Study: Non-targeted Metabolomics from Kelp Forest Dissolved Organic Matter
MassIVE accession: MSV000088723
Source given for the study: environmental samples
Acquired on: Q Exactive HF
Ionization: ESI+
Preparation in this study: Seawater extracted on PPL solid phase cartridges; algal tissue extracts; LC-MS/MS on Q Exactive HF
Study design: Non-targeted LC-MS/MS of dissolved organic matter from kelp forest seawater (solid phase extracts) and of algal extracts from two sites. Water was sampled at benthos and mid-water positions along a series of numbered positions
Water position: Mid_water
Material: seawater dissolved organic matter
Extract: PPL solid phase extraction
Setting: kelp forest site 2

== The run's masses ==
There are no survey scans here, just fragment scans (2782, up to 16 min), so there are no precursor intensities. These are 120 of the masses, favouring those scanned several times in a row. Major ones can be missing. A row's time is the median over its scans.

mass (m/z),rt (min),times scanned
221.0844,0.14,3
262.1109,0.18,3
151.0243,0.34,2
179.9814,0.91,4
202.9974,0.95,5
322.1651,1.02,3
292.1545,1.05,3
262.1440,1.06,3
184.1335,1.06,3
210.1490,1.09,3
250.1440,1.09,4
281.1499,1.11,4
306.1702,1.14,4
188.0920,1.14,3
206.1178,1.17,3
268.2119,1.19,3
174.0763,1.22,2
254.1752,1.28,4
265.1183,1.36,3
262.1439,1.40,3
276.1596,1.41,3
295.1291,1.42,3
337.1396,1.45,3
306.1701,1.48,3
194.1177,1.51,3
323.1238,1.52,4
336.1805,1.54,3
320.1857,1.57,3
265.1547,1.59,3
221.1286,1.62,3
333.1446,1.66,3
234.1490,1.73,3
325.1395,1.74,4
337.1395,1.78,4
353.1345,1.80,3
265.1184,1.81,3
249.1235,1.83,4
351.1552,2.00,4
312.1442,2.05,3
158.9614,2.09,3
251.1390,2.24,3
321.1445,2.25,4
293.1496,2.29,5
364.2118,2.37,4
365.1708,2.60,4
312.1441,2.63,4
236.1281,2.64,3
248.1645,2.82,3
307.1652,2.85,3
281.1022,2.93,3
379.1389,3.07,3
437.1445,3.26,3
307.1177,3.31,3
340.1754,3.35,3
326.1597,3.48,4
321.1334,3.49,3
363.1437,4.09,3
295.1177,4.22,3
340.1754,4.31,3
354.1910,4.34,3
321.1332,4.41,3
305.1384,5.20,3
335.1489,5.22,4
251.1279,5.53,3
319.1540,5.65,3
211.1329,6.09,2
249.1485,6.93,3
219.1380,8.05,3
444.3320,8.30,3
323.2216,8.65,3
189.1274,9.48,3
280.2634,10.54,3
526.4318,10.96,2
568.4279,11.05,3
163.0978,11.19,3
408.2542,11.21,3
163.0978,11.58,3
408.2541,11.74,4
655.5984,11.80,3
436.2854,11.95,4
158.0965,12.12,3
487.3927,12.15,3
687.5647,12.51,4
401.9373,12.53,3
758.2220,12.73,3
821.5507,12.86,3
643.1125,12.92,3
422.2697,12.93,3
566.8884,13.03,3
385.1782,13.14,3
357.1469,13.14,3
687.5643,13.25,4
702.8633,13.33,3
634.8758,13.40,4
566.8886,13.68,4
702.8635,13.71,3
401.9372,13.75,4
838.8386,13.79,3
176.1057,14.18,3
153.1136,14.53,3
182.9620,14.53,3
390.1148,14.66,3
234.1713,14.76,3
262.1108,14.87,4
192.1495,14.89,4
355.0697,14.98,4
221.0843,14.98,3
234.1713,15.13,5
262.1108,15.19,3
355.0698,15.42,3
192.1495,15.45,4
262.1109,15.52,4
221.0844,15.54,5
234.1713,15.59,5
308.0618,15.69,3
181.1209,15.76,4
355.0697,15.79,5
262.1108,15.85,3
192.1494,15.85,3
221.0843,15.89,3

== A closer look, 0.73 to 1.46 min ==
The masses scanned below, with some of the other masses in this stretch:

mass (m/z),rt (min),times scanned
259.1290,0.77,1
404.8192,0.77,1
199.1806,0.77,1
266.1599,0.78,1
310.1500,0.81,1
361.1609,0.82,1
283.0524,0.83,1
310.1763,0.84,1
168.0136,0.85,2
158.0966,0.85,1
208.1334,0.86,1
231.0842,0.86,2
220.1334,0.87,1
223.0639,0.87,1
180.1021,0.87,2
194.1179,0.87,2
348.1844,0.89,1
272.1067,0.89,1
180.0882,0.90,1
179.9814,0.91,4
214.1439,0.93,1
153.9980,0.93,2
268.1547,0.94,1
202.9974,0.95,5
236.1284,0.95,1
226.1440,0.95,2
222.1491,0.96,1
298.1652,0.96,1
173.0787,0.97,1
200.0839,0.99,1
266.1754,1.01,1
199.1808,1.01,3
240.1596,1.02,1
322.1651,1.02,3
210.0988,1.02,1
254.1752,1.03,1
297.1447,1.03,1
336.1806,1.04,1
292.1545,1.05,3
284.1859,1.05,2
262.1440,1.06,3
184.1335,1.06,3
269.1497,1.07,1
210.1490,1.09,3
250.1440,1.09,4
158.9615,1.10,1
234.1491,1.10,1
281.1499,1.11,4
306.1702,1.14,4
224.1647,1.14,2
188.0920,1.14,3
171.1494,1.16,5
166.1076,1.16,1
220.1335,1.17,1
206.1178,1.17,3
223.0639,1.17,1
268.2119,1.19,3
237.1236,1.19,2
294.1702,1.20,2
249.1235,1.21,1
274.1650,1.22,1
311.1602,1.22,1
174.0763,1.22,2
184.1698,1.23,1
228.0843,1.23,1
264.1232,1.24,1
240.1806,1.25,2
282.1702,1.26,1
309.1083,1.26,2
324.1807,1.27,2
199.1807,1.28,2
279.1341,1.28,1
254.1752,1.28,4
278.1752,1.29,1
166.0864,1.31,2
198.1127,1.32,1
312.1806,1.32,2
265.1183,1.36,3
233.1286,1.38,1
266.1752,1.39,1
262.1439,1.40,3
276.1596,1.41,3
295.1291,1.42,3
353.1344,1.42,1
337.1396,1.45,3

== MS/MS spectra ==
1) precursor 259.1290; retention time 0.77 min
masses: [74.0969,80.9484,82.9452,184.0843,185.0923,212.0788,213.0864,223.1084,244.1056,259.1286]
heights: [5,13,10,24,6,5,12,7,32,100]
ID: Ion C11H19N2O5+, likely [M+H]+ of C11H18N2O5; structure open.
Peak assignments: 74.0969 C4H12N+; 184.0843 C8H12N2O3+•; 185.0923 C8H13N2O3+ loss of C3H6O2; 223.1084 C11H15N2O3+ loss of 2 H2O; 244.1056 C10H16N2O5+•; 259.1286 precursor
Possible structures for C11H18N2O5 [M+H]+ (probability): 0.29 aplysiapalythine C, CN=C1CC(O)(CO)CC(NCC(=O)O)=C1OC; 0.06 COC1=C(NC=C(O)CO)CC(O)(CO)CC1=N (in silico); 0.65 something else

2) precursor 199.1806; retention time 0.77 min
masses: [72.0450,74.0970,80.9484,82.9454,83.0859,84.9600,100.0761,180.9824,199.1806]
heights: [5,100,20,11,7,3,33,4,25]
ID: Ion C11H23N2O+, likely [M+H]+ of C11H22N2O; structure open. Class: Organic carbonic acids and derivatives.
Peak assignments: 72.0450 C3H6NO+; 74.0970 C4H12N+; 83.0859 C6H11+; 100.0761 C5H10NO+ loss of C6H13N; 199.1806 precursor
Possible structures for C11H22N2O [M+H]+ (probability): 0.20 3-cyclohexyl-1,1-diethylurea, CCN(CC)C(=O)NC1CCCCC1; 0.80 something else

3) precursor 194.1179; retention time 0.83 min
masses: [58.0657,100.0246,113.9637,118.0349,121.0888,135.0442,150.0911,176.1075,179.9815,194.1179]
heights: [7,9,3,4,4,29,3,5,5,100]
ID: Composition C11H16NO2+; not identified further.
Peak assignments: 58.0657 C3H8N+; 121.0888 C8H11N+•; 135.0442 C8H7O2+ loss of C3H9N; 150.0911 C9H12NO+ loss of C2H4O; 176.1075 C11H14NO+ loss of H2O; 194.1179 precursor

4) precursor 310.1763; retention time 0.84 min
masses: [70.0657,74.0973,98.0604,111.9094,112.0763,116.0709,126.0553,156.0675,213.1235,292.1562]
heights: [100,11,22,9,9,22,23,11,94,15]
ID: [M+H]+ of C15H23N3O4; probably Pro-Pro-Pro, O=C(O)C1CCCN1C(=O)C1CCCN1C(=O)C1CCCN1 or a near isomer. Class: Polypeptides.
Peak assignments: 70.0657 C4H8N+; 74.0973 C4H12N+; 98.0604 C5H8NO+; 112.0763 C6H10NO+; 116.0709 C5H10NO2+; 126.0553 C6H8NO2+; 213.1235 C10H17N2O3+ loss of C5H7NO

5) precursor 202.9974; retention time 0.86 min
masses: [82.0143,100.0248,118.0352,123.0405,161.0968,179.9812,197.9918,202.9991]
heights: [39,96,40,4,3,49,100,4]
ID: Likely magnesium adduct ion: MgC4H7N2O4S+.

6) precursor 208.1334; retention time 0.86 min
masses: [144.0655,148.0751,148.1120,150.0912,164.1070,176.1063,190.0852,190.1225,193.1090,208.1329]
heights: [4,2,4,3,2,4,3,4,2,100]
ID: Tentative composition C12H18NO2+.

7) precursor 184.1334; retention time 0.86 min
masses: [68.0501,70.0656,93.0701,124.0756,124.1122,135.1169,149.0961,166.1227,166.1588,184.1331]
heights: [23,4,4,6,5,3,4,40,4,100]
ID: Composition C10H18NO2+; not identified further.
Peak assignments: 68.0501 C4H6N+; 70.0656 C4H8N+; 93.0701 C7H9+ loss of C3H9NO2; 124.0756 C7H10NO+ loss of C3H8O; 124.1122 C8H14N+ loss of C2H4O2; 149.0961 C10H13O+ loss of H2O + NH3; 166.1227 C10H16NO+ loss of H2O; 184.1331 precursor

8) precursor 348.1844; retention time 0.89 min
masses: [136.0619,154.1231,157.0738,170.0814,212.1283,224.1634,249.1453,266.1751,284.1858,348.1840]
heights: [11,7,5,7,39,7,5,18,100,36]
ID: Fragments with one fitting formula: 170.0814 C8H12NO3+, 154.1231 C9H16NO+, 136.0619 C5H6N5+. Candidate ion formulas, none certain: C16H30NO5S+, score 0.19. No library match.

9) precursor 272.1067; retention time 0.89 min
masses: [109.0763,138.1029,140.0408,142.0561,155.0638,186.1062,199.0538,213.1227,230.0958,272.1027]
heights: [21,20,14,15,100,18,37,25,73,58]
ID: Precursor loses C2H2O to 230.0958, C3H2O3 to 186.1062. Fragments with one fitting formula: 138.1029 C7H12N3+, 109.0763 C6H9N2+. Candidate ion formulas, none certain: C11H18N3O3S+, score 0.16. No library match.

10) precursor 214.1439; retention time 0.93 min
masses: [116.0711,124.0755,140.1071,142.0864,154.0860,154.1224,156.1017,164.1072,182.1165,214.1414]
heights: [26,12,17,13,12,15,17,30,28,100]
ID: Precursor loses C2H4O2 to 154.1224. Fragments with one fitting formula: 142.0864 C7H12NO2+, 140.1071 C8H14NO+, 116.0711 C5H10NO2+. No formula scored well. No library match.

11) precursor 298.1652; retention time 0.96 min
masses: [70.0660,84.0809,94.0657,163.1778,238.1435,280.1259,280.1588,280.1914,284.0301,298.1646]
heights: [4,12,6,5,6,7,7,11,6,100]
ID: Tentative composition C15H24NO5+.

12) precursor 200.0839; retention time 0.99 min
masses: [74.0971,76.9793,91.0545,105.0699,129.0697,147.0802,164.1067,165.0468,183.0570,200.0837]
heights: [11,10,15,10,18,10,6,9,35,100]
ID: Tentative composition C10H15ClNO+.
Peak assignments: 76.9793 C2H2ClO+; 91.0545 C7H7+; 105.0699 C8H9+ loss of C2H6ClNO; 164.1067 C10H14NO+ loss of HCl; 165.0468 C10H10Cl+ loss of H2O + NH3; 183.0570 C10H12ClO+ loss of NH3; 200.0837 precursor

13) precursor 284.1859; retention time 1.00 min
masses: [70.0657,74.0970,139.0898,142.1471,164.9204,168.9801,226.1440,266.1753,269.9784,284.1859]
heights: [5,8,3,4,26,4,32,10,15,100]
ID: Composition C15H26NO4+; not identified further.
Peak assignments: 70.0657 C4H8N+; 74.0970 C4H12N+; 226.1440 C12H20NO3+ loss of C3H6O; 266.1753 C15H24NO3+ loss of H2O; 284.1859 precursor

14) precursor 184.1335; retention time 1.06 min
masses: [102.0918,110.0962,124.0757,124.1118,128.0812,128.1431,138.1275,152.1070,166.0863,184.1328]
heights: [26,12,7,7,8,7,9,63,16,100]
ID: Composition C10H18NO2+; not identified further.
Peak assignments: 102.0918 C5H12NO+ loss of C5H6O; 110.0962 C7H12N+ loss of C3H6O2; 124.0757 C7H10NO+ loss of C3H8O; 124.1118 C8H14N+ loss of C2H4O2; 128.1431 C8H18N+ loss of C2O2; 138.1275 C9H16N+ loss of CH2O2; 152.1070 C9H14NO+ loss of CH4O; 184.1328 precursor

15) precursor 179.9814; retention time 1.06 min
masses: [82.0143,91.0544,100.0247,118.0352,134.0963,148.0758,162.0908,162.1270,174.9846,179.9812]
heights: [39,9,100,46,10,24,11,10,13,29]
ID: Precursor loses SO3 to 100.0247. No formula scored well. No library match.

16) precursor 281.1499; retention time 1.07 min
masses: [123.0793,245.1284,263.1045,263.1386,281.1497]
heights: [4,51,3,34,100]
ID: Composition C14H21N2O4+; not identified further.
Peak assignments: 245.1284 C14H17N2O2+ loss of 2 H2O; 281.1497 precursor
Possible structures for C14H20N2O4 [M+H]+ (probability): 0.16 NCCCC(NC(Cc1ccccc1)C(=O)O)C(=O)O; 0.09 2,5-bis(propylamino)terephthalic acid, CCCNc1cc(C(=O)O)c(NCCC)cc1C(=O)O; 0.75 something else

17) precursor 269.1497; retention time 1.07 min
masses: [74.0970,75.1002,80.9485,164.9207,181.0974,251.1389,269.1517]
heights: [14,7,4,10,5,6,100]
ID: Tentative composition C13H21N2O4+.
Peak assignments: 74.0970 C4H12N+; 181.0974 C9H13N2O2+ loss of C4H8O2; 251.1389 C13H19N2O3+ loss of H2O; 269.1517 precursor
Possible structures for C13H20N2O4 [M+H]+ (probability): 0.13 Cladosin F, CC(C)=C1NC(=O)C(C(=N)CC(O)CC(C)O)=C1O; 0.87 something else

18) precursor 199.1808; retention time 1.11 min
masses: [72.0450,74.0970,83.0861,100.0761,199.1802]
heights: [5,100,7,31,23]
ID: Ion C11H23N2O+, likely [M+H]+ of C11H22N2O; structure open. Class: Organic carbonic acids and derivatives.
Peak assignments: 72.0450 C3H6NO+; 74.0970 C4H12N+; 83.0861 C6H11+; 100.0761 C5H10NO+ loss of C6H13N; 199.1802 precursor
Possible structures for C11H22N2O [M+H]+ (probability): 0.20 3-cyclohexyl-1,1-diethylurea, CCN(CC)C(=O)NC1CCCCC1; 0.80 something else

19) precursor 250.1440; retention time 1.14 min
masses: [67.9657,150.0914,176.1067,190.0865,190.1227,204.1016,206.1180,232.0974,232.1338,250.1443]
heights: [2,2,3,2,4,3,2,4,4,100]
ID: Composition C14H20NO3+; not identified further.
Peak assignments: 150.0914 C9H12NO+; 176.1067 C11H14NO+ loss of C3H6O2; 190.0865 C11H12NO2+ loss of C3H8O; 190.1227 C12H16NO+ loss of C2H4O2; 204.1016 C12H14NO2+ loss of C2H6O; 206.1180 C12H16NO2+ loss of C2H4O; 232.1338 C14H18NO2+ loss of H2O; 250.1443 precursor

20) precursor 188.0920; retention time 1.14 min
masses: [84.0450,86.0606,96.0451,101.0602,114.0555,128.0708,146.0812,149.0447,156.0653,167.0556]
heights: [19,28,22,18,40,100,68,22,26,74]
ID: Composition C8H14NO4+; not identified further.
Peak assignments: 84.0450 C4H6NO+; 86.0606 C4H8NO+; 96.0451 C5H6NO+ loss of C3H8O3; 101.0602 C5H9O2+ loss of C3H5NO2; 114.0555 C5H8NO2+ loss of C3H6O2; 128.0708 C6H10NO2+ loss of C2H4O2; 146.0812 C6H12NO3+ loss of C2H2O; 156.0653 C7H10NO3+ loss of CH4O

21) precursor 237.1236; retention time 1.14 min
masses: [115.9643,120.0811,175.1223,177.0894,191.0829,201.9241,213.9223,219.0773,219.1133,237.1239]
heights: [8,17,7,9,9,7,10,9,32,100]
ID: Composition C12H17N2O3+; not identified further.
Peak assignments: 120.0811 C8H10N+; 191.0829 C10H11N2O2+ loss of C2H6O; 219.1133 C12H15N2O2+ loss of H2O; 237.1239 precursor

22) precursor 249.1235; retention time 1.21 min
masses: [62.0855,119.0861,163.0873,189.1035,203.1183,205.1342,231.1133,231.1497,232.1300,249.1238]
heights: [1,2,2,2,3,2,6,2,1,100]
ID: Composition C13H17N2O3+; not identified further.
Peak assignments: 119.0861 C9H11+; 163.0873 C9H11N2O+ loss of C4H6O2; 189.1035 C11H13N2O+ loss of C2H4O2; 203.1183 C12H15N2O+ loss of CH2O2; 205.1342 C12H17N2O+ loss of CO2; 231.1133 C13H15N2O2+ loss of H2O; 249.1238 precursor

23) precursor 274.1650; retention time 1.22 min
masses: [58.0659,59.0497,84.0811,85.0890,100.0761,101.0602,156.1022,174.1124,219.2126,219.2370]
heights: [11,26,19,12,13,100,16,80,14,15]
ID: Fragments with one fitting formula: 156.1022 C8H14NO2+, 101.0602 C5H9O2+, 100.0761 C5H10NO+, 84.0811 C5H10N+, 59.0497 C3H7O+. Candidate ion formulas, none certain: C13H24NO5+, score 0.41. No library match.

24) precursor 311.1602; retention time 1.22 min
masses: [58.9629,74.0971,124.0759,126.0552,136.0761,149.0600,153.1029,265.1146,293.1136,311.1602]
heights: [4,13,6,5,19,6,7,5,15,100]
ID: Ion C15H23N2O5+, likely [M+H]+ of C15H22N2O5; structure open. A better scan would help confirm this.
Peak assignments: 74.0971 C4H12N+; 124.0759 C7H10NO+; 126.0552 C6H8NO2+; 136.0761 C8H10NO+; 149.0600 C9H9O2+; 153.1029 C8H13N2O+; 311.1602 precursor
Possible structures for C15H22N2O5 [M+H]+ (probability): 0.15 NCCCCC(NC(Cc1ccc(O)cc1)C(=O)O)C(=O)O; 0.06 NC(CCCCNC(Cc1ccc(O)cc1)C(=O)O)C(=O)O; 0.79 something else

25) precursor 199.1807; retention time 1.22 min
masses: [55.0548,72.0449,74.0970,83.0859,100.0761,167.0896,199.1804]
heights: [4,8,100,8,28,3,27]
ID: Ion C11H23N2O+, likely [M+H]+ of C11H22N2O; structure open. Class: Organic carbonic acids and derivatives.
Peak assignments: 55.0548 C4H7+; 72.0449 C3H6NO+; 74.0970 C4H12N+; 83.0859 C6H11+; 100.0761 C5H10NO+ loss of C6H13N; 199.1804 precursor
Possible structures for C11H22N2O [M+H]+ (probability): 0.20 3-cyclohexyl-1,1-diethylurea, CCN(CC)C(=O)NC1CCCCC1; 0.80 something else

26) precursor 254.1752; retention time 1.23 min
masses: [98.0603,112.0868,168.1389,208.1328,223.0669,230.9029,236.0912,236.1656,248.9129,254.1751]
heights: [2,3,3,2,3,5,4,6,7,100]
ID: Tentative composition C14H24NO3+.

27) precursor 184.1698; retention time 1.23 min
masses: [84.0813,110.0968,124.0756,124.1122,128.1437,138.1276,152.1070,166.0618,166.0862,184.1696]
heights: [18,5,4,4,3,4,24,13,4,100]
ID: Tentative composition C11H22NO+. This spectrum alone may not be enough to confirm it.

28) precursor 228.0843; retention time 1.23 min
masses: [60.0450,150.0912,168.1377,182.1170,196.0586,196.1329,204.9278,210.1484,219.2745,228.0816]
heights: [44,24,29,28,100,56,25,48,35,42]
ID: Tentative composition C8H15NNaO5+. This spectrum alone may not be enough to confirm it.

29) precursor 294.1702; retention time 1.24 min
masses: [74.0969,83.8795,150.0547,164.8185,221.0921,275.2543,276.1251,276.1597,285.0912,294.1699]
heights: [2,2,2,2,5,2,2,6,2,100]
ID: Tentative composition C16H24NO4+.

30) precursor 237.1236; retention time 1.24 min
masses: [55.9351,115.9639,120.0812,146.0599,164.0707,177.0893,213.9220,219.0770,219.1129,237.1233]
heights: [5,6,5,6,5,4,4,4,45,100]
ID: Tentative composition C12H17N2O3+.
Peak assignments: 120.0812 C8H10N+; 146.0599 C9H8NO+ loss of C3H9NO2; 164.0707 C9H10NO2+ loss of C3H7NO; 219.1129 C12H15N2O2+ loss of H2O; 237.1233 precursor

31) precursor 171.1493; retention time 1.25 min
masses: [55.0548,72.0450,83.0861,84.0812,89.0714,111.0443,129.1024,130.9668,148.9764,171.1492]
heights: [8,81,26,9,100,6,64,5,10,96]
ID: Ion C9H19N2O+, likely [M+H]+ of C9H18N2O; structure open.
Peak assignments: 55.0548 C4H7+; 72.0450 C3H6NO+ loss of C6H13N; 83.0861 C6H11+ loss of C3H8N2O; 84.0812 C5H10N+ loss of C4H9NO; 89.0714 C3H9N2O+ loss of C6H10; 129.1024 C6H13N2O+ loss of C3H6; 171.1492 precursor
Possible structures for C9H18N2O [M+H]+ (probability): 0.13 3-Cyclohexyl-1,1-dimethylurea, CN(C)C(=O)NC1CCCCC1; 0.87 something else

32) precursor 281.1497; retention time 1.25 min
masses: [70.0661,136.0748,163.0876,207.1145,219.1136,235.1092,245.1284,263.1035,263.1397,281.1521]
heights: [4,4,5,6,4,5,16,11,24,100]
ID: Precursor loses H2O to 263.1397, 2 H2O to 245.1284, C2H6O to 235.1092. No formula scored well. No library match.

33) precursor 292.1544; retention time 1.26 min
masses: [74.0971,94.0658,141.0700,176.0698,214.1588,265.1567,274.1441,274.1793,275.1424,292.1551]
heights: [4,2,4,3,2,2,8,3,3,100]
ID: Composition C16H22NO4+; not identified further.
Peak assignments: 74.0971 C4H12N+; 94.0658 C6H8N+; 141.0700 C11H9+; 214.1588 C15H20N+ loss of CH2O4; 274.1441 C16H20NO3+ loss of H2O; 292.1551 precursor

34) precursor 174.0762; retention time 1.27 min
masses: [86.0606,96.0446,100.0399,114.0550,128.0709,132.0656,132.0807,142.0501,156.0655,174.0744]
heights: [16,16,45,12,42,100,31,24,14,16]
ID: Composition C7H12NO4+; not identified further.
Peak assignments: 86.0606 C4H8NO+ loss of C3H4O3; 96.0446 C5H6NO+ loss of C2H6O3; 100.0399 C4H6NO2+ loss of C3H6O2; 114.0550 C5H8NO2+ loss of C2H4O2; 128.0709 C6H10NO2+ loss of CH2O2; 132.0656 C5H10NO3+ loss of C2H2O; 142.0501 C6H8NO3+ loss of CH4O; 156.0655 C7H10NO3+ loss of H2O

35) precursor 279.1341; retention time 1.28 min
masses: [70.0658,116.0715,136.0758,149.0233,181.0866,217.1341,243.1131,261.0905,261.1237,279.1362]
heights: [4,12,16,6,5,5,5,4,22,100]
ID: Tentatively tyrosyl-proline, NC(Cc1ccc(O)cc1)C(=O)N1CCCC1C(=O)O or a related isomer (C14H18N2O4, [M+H]+). Class: Carboxylic acids and derivatives.
Peak assignments: 70.0658 C4H8N+; 116.0715 C5H10NO2+; 136.0758 C8H10NO+; 149.0233 C8H5O3+; 181.0866 C10H13O3+ loss of C4H6N2O; 217.1341 C13H17N2O+ loss of CH2O3; 243.1131 C14H15N2O2+ loss of 2 H2O; 261.1237 C14H17N2O3+ loss of H2O; 279.1362 precursor
Possible structures for C14H18N2O4 [M+H]+ (probability): 0.20 tyrosyl-proline, NC(Cc1ccc(O)cc1)C(=O)N1CCCC1C(=O)O; 0.11 prolyltyrosine, O=C(O)C(Cc1ccc(O)cc1)NC(=O)C1CCCN1; 0.69 something else

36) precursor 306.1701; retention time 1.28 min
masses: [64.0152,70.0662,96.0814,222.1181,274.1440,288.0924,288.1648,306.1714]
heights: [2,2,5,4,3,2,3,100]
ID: Ion C17H24NO4+, likely [M+H]+ of C17H23NO4; structure open.
Peak assignments: 70.0662 C4H8N+; 96.0814 C6H10N+; 274.1440 C16H20NO3+ loss of CH4O; 306.1714 precursor
Possible structures for C17H23NO4 [M+H]+ (probability): 0.20 O=C(O)C1CCC2C=CC(C(=O)O)(C3CN4CCC3C4)CC21; 0.05 O=C(O)C1CC2C=CC(C(=O)O)(C3CN4CCC3C4)CC2C1; 0.05 O=C(O)C1CCC2CC(C(=O)O)(C3CN4CCC3C4)C=CC21; 0.05 O=C(O)C1CCC2CC(C(=O)O)(C3CC4CC3CN4)C=CC21; 0.65 something else

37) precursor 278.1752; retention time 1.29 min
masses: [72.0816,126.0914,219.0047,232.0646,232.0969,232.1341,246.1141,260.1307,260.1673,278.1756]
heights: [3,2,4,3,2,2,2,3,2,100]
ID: Tentative composition C16H24NO3+.

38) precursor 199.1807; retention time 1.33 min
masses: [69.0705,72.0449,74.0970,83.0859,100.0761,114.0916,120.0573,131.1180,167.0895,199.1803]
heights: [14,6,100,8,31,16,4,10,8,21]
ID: Ion C11H23N2O+, likely [M+H]+ of C11H22N2O; structure open. Class: Organic carbonic acids and derivatives.
Peak assignments: 69.0705 C5H9+; 72.0449 C3H6NO+; 74.0970 C4H12N+; 83.0859 C6H11+; 100.0761 C5H10NO+ loss of C6H13N; 114.0916 C6H12NO+ loss of C5H11N; 131.1180 C6H15N2O+ loss of C5H8; 199.1803 precursor
Possible structures for C11H22N2O [M+H]+ (probability): 0.20 3-cyclohexyl-1,1-diethylurea, CCN(CC)C(=O)NC1CCCCC1; 0.80 something else

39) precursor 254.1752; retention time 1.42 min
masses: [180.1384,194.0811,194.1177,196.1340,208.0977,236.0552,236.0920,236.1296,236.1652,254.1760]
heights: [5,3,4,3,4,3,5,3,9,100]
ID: Composition C14H24NO3+; not identified further.
Peak assignments: 180.1384 C11H18NO+ loss of C3H6O2; 194.1177 C11H16NO2+ loss of C3H8O; 196.1340 C11H18NO2+ loss of C3H6O; 236.1652 C14H22NO2+ loss of H2O; 254.1760 precursor
Possible structures for C14H23NO3 [M+H]+ (probability): 0.18 1-(2,5-dimethoxyphenyl)-2-(propan-2-ylamino)propan-1-ol, COc1ccc(OC)c(C(O)C(C)NC(C)C)c1; 0.82 something else

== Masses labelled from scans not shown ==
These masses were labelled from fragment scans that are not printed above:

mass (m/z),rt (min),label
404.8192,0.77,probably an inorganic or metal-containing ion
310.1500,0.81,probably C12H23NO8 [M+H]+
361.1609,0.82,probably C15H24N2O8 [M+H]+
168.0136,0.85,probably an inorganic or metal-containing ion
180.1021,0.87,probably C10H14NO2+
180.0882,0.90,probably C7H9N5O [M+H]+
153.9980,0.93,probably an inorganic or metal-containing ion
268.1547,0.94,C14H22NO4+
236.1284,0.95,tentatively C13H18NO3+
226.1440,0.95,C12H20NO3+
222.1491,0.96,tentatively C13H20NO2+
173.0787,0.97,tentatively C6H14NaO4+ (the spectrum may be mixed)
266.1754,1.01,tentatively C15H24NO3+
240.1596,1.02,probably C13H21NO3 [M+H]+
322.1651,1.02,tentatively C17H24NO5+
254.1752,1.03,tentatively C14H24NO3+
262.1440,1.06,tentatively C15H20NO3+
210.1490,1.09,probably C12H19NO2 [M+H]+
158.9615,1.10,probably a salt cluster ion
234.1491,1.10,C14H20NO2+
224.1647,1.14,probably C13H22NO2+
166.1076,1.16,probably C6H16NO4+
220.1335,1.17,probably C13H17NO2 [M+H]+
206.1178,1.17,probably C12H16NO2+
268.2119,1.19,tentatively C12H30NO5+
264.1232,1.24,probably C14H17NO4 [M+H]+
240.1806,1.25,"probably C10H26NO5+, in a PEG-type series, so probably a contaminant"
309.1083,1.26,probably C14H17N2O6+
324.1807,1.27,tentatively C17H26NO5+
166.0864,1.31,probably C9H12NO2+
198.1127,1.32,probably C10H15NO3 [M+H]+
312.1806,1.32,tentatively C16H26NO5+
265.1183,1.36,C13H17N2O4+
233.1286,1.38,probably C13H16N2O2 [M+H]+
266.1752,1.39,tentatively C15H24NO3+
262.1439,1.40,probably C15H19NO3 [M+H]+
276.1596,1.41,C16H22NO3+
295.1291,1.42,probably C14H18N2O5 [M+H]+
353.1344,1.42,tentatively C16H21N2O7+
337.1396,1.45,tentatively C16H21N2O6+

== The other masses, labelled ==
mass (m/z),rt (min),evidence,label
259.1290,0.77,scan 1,probably C11H18N2O5 [M+H]+
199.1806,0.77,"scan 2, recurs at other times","probably C11H22N2O [M+H]+ (perhaps background, or a peak's tail)"
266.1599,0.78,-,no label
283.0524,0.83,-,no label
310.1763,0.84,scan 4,"likely Pro-Pro-Pro or an isomer, C15H23N3O4 [M+H]+"
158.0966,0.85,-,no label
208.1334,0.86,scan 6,tentatively C12H18NO2+
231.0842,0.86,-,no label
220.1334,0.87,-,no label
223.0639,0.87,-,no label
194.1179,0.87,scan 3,C11H16NO2+
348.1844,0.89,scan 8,no label
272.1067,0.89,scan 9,no label
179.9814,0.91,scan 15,no label
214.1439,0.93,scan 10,no label
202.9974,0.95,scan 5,probably a magnesium adduct ion
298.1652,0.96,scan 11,tentatively C15H24NO5+
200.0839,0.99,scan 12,tentatively C10H15ClNO+
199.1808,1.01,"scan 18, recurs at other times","probably C11H22N2O [M+H]+ (perhaps background, or a peak's tail)"
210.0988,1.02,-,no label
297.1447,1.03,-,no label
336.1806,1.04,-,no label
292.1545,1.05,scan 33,C16H22NO4+
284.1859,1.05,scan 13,C15H26NO4+
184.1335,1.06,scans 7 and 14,C10H18NO2+
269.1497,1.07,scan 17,tentatively C13H21N2O4+
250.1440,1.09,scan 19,C14H20NO3+
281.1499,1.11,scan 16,C14H21N2O4+
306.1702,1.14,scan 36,probably C17H23NO4 [M+H]+
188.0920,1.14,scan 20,C8H14NO4+
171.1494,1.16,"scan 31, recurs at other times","probably C9H18N2O [M+H]+ (perhaps background, or a peak's tail)"
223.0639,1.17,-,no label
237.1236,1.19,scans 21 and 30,C12H17N2O3+
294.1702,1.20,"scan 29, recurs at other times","tentatively C16H24NO4+ (perhaps background, or a peak's tail)"
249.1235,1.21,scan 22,C13H17N2O3+
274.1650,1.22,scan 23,no label
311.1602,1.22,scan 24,probably C15H22N2O5 [M+H]+
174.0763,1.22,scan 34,C7H12NO4+
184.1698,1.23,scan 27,tentatively C11H22NO+
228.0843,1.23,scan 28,tentatively C8H15NNaO5+
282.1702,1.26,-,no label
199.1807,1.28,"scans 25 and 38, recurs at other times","probably C11H22N2O [M+H]+ (perhaps background, or a peak's tail)"
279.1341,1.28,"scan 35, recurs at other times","tentatively tyrosyl-proline or an isomer, C14H18N2O4 [M+H]+ (perhaps background, or a peak's tail)"
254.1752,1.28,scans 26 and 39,tentatively C14H24NO3+
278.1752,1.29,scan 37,tentatively C16H24NO3+